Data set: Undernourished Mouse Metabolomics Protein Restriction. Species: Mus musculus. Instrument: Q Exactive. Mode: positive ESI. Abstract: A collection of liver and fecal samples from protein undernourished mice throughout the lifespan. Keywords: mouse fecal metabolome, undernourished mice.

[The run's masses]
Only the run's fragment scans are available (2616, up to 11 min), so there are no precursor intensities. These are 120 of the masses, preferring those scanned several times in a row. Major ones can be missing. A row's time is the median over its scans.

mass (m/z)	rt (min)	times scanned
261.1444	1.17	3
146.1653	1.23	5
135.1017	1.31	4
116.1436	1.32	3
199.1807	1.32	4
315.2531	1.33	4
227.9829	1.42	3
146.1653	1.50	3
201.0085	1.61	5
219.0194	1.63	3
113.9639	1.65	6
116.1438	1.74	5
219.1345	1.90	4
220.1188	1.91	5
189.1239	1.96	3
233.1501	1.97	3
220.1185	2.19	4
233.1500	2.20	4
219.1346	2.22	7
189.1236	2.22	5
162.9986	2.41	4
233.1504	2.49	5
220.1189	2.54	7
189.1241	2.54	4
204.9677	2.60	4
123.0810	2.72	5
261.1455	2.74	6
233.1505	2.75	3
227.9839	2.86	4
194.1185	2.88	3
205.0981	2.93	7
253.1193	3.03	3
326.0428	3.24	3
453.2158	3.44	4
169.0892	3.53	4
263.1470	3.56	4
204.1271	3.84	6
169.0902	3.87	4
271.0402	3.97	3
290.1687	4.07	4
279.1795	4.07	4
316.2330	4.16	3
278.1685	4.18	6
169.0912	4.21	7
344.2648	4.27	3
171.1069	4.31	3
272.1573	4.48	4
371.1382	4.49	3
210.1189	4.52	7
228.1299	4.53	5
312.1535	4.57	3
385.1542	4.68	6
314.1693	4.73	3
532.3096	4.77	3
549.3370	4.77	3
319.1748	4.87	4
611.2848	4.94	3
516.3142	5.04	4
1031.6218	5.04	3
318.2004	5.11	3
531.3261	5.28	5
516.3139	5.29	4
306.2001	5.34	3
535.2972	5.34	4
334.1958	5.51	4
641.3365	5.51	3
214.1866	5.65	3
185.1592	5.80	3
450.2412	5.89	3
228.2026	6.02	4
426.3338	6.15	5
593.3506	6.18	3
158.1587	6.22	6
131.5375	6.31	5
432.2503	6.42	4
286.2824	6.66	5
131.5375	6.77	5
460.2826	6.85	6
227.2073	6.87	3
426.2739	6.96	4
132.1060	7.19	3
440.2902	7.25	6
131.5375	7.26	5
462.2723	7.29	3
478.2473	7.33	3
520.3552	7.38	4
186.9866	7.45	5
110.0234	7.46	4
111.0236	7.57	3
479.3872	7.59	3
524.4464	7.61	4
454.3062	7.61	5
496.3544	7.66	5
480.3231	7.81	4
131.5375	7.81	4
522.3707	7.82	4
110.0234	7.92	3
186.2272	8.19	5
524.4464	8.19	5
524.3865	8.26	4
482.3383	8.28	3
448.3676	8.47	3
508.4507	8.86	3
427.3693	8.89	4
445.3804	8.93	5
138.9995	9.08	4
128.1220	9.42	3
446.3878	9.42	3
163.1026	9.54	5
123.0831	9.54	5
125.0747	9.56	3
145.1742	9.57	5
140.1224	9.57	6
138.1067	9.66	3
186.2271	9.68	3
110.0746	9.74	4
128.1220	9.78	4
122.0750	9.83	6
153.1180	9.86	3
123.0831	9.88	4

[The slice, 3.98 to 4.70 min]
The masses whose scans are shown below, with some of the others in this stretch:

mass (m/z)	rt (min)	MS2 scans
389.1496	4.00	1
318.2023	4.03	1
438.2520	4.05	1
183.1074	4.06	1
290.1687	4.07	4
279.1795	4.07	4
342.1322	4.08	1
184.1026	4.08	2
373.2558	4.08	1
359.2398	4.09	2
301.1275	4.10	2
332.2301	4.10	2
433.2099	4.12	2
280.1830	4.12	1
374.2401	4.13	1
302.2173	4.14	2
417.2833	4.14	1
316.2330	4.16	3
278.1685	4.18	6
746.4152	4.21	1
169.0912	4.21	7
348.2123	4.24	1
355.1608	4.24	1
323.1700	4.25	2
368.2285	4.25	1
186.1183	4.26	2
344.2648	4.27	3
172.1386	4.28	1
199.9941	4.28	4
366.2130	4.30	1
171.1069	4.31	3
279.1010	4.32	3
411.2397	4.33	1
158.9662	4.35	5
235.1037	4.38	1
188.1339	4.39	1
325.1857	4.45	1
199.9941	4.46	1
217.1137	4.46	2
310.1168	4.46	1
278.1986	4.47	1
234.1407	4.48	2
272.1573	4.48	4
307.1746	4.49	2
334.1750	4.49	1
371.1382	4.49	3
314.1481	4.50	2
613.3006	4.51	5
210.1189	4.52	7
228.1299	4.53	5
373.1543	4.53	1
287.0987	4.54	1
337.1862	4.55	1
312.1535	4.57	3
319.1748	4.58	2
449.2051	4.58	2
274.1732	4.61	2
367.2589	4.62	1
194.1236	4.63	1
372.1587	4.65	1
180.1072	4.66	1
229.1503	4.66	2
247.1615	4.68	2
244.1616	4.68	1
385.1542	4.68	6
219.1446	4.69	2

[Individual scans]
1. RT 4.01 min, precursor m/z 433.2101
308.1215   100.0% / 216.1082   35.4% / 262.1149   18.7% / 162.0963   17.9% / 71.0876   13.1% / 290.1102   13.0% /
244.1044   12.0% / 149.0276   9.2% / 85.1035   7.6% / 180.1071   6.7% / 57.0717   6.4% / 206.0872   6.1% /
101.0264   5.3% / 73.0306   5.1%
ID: Best ion formula, uncertain: C21H29N4O6+. Another ion of the same compound would help confirm this.

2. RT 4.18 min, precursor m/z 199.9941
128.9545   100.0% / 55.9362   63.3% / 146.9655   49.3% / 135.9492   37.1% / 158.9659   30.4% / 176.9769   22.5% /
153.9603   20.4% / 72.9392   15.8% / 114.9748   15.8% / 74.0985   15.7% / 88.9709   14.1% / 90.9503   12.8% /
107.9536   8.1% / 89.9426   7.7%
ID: Reads as inorganic or metal-containing ion. (p = 0.80)

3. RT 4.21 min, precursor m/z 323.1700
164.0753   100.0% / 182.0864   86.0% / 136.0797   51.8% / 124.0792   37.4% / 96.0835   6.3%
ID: Best ion formula, uncertain: C12H28NaO8+. Another ion of the same compound would help confirm this. Some main peaks are unassigned, so the spectrum may be mixed.

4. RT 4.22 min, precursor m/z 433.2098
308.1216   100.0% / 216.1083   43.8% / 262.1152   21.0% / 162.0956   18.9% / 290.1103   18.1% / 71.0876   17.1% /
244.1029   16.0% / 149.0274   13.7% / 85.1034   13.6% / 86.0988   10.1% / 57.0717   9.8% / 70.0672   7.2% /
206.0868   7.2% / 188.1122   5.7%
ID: Best ion formula, uncertain: C21H29N4O6+. A better scan would help confirm this.

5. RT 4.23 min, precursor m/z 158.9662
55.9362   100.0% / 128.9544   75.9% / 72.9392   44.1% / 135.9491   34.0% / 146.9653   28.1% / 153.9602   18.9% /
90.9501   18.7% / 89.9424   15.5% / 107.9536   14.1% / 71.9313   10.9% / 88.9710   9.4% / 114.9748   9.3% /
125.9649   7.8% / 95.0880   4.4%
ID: Reads as salt cluster ion. (p = 0.80)

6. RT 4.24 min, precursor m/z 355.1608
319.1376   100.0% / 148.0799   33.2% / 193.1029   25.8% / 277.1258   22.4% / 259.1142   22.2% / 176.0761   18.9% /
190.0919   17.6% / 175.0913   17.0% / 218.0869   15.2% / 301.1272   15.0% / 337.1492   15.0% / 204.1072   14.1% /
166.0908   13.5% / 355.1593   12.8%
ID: Best ion formula, uncertain: C18H24N2NaO4+. Another ion of the same compound would help confirm this.

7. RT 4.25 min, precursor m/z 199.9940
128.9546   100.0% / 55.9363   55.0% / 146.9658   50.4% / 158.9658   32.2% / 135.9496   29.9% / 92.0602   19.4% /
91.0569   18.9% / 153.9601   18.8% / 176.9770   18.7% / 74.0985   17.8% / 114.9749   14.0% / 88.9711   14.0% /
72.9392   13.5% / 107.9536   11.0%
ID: Reads as inorganic or metal-containing ion. (p = 0.80)

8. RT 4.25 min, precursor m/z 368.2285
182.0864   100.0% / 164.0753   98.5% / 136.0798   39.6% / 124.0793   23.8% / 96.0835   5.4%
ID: Tentative formulas, best first: C20H34NO3S+, score 0.22.

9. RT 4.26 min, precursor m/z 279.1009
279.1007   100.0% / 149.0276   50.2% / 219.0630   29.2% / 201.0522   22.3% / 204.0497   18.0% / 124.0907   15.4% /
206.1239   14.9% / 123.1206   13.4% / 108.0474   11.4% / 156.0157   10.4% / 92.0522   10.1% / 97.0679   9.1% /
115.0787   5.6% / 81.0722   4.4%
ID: Best ion formula, uncertain: C10H19N2O5S+. The call may need more than this one scan.

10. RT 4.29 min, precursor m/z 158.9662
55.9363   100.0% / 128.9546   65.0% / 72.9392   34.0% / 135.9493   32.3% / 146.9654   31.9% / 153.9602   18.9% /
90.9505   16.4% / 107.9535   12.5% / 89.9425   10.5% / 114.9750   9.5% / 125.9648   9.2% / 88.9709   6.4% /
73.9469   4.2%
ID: Reads as salt cluster ion. (p = 0.80)

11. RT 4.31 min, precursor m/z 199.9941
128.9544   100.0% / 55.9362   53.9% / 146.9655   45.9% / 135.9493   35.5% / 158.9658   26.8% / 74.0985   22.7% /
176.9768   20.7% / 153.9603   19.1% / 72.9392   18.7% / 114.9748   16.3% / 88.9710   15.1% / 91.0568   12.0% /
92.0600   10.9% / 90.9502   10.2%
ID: Reads as inorganic or metal-containing ion. (p = 0.80)

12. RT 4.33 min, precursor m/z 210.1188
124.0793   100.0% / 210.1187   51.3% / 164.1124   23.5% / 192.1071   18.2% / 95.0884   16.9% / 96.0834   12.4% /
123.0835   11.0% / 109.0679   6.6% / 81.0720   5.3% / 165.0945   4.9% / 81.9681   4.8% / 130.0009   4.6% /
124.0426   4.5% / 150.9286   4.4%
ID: Precursor loses H2O to 192.1071, CH2O2 to 164.1124.

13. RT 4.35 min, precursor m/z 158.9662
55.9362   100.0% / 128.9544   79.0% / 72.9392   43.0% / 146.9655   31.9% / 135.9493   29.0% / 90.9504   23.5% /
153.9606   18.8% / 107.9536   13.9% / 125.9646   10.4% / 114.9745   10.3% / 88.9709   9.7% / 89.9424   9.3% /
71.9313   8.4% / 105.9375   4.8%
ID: Reads as salt cluster ion. (p = 0.80)

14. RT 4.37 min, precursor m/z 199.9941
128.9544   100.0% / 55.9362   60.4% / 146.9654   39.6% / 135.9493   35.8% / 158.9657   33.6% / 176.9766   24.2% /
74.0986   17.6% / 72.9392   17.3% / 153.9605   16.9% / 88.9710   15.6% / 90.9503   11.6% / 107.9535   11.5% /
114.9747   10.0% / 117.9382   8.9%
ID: Reads as inorganic or metal-containing ion. (p = 0.80)

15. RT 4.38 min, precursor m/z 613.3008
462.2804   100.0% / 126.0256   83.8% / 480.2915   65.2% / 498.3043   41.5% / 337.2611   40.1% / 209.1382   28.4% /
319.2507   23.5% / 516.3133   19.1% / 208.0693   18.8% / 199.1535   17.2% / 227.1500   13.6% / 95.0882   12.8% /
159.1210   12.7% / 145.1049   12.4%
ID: Best ion formula, uncertain: C33H42N4NaO6+. The call may need more than this one scan. (p = 0.61).
Peaks:
- 199.1535 = C7H20N4NaO+
- 208.0693 = C7H11N3NaO3+
- 462.2804 = C31H37NNaO+
- 480.2915 = C31H39NNaO2+

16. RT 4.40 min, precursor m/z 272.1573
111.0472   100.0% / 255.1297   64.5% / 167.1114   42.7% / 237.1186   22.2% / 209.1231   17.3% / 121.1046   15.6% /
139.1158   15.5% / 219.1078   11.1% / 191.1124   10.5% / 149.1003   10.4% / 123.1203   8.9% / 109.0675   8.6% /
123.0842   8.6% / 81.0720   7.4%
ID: Precursor loses NH3 to 255.1297, H2O + NH3 to 237.1186.

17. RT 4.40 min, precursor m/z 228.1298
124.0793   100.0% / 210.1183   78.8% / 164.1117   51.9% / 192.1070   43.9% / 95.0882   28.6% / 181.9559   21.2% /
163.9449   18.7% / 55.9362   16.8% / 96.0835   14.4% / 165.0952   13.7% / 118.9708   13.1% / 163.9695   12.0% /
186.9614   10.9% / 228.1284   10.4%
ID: Precursor loses H2O to 210.1183, 2 H2O to 192.1070.

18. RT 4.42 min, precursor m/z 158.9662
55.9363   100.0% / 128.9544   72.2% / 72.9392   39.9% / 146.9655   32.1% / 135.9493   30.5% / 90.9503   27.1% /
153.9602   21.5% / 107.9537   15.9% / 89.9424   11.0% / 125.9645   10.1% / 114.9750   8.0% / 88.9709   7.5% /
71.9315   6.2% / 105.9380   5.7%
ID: Reads as salt cluster ion. (p = 0.80)

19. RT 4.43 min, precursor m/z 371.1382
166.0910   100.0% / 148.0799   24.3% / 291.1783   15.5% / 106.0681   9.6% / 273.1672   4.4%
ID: Best ion formula, uncertain: C18H24KN2O4+. Another ion of the same compound would help confirm this. Some main peaks are unassigned, so the spectrum may be mixed.

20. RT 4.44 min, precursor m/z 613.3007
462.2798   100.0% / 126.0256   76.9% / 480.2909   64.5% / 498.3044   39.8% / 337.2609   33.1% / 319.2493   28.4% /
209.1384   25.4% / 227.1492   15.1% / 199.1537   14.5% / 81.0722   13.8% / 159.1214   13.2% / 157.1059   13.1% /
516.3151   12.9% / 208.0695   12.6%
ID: Best ion formula, uncertain: C33H42N4NaO6+. The call may need more than this one scan. (p = 0.54).
Peaks:
- 157.1059 = C4H14N4NaO+
- 199.1537 = C7H20N4NaO+
- 208.0695 = C7H11N3NaO3+
- 480.2909 = C31H39NNaO2+

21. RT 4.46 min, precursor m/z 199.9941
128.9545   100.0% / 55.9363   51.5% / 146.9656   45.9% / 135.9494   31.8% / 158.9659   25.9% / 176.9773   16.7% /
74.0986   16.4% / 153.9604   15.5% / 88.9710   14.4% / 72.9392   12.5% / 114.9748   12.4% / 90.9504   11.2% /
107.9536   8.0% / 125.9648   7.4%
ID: Reads as inorganic or metal-containing ion. (p = 0.80)

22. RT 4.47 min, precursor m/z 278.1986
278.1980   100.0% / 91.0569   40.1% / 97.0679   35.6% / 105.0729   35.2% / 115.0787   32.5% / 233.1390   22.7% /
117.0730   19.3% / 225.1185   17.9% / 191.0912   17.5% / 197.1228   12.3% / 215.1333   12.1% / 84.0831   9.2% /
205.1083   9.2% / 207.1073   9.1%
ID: Best ion formula, uncertain: C13H28NO5+. A better scan would help confirm this. Some main peaks are unassigned, so the spectrum may be mixed.

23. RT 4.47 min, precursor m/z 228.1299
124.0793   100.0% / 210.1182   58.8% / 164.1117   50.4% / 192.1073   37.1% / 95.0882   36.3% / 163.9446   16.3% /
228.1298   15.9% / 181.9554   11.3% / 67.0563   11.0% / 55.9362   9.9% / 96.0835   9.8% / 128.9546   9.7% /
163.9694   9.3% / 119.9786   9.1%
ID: Precursor loses H2O to 210.1182, 2 H2O to 192.1073.

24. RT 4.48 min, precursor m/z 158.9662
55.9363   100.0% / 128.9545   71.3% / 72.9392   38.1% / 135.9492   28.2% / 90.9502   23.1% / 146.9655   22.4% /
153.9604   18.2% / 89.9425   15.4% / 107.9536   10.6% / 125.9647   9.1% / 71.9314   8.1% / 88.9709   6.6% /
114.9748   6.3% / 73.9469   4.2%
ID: Reads as salt cluster ion. (p = 0.80)

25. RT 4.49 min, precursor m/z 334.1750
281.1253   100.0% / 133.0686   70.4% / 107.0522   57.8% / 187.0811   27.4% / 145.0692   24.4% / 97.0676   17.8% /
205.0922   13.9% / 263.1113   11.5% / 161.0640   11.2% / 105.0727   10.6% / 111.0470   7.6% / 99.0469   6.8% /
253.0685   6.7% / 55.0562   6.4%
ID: Best ion formula, uncertain: C17H24N3O4+. The call may need more than this one scan. Some main peaks are unassigned, so the spectrum may be mixed.

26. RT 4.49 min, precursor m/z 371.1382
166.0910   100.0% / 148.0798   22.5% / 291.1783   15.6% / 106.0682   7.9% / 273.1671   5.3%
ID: Best ion formula, uncertain: C18H24KN2O4+. Another ion of the same compound would help confirm this. Some main peaks are unassigned, so the spectrum may be mixed.

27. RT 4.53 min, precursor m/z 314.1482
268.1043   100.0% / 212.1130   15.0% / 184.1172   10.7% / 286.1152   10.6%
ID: Precursor loses C2H4 to 286.1152, C2H6O to 268.1043.

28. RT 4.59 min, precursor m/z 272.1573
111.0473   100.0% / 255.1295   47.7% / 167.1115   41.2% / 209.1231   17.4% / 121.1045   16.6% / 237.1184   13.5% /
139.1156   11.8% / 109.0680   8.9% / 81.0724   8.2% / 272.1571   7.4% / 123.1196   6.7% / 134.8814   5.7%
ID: Precursor loses NH3 to 255.1295, H2O + NH3 to 237.1184. Tentative formulas, best first: C16H19FN3+, score 0.34.

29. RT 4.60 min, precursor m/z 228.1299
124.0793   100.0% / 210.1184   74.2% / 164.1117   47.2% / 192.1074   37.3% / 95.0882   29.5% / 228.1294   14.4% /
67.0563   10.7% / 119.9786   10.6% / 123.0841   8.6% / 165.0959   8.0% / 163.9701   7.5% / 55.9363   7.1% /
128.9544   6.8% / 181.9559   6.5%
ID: Precursor loses H2O to 210.1184, 2 H2O to 192.1074.

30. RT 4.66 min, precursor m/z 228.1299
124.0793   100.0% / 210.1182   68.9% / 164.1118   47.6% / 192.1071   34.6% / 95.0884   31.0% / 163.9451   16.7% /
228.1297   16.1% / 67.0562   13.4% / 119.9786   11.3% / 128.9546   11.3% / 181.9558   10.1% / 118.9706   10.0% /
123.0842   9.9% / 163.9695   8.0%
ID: Precursor loses H2O to 210.1182, 2 H2O to 192.1071.

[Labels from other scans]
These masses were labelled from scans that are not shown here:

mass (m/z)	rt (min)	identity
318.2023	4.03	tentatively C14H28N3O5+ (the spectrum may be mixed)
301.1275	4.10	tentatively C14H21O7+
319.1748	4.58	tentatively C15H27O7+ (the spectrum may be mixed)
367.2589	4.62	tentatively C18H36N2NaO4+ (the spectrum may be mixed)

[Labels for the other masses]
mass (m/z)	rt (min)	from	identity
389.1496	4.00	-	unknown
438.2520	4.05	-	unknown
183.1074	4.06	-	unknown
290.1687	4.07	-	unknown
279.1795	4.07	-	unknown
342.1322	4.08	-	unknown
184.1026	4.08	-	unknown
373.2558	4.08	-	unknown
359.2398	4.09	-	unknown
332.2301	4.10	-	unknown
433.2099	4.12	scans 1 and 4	tentatively C21H29N4O6+
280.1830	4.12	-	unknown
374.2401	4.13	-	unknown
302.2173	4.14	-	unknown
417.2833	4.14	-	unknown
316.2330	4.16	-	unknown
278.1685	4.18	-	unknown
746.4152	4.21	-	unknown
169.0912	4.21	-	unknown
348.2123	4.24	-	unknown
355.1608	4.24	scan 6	tentatively C18H24N2NaO4+
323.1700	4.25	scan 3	tentatively C12H28NaO8+ (the spectrum may be mixed)
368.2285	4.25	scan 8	unknown
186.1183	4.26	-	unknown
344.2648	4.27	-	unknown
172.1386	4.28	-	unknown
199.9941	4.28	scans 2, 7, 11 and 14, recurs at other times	probably an inorganic or metal-containing ion (perhaps background, or a peak's tail)
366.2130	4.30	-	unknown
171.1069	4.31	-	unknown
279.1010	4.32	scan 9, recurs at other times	tentatively C10H19N2O5S+ (perhaps background, or a peak's tail)
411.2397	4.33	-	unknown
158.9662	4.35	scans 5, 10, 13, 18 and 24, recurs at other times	probably a salt cluster ion (perhaps background, or a peak's tail)
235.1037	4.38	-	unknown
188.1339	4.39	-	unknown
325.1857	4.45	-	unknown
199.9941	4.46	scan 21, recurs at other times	probably an inorganic or metal-containing ion (perhaps background, or a peak's tail)
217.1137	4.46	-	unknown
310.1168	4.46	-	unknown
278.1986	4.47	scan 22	tentatively C13H28NO5+ (the spectrum may be mixed)
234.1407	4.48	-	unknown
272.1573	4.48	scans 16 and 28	unknown
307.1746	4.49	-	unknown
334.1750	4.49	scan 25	tentatively C17H24N3O4+ (the spectrum may be mixed)
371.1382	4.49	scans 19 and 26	tentatively C18H24KN2O4+ (the spectrum may be mixed)
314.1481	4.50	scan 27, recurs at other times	unknown (perhaps background, or a peak's tail)
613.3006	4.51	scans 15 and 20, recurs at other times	tentatively C33H42N4NaO6+ (perhaps background, or a peak's tail)
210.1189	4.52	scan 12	unknown
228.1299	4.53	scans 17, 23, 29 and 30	unknown
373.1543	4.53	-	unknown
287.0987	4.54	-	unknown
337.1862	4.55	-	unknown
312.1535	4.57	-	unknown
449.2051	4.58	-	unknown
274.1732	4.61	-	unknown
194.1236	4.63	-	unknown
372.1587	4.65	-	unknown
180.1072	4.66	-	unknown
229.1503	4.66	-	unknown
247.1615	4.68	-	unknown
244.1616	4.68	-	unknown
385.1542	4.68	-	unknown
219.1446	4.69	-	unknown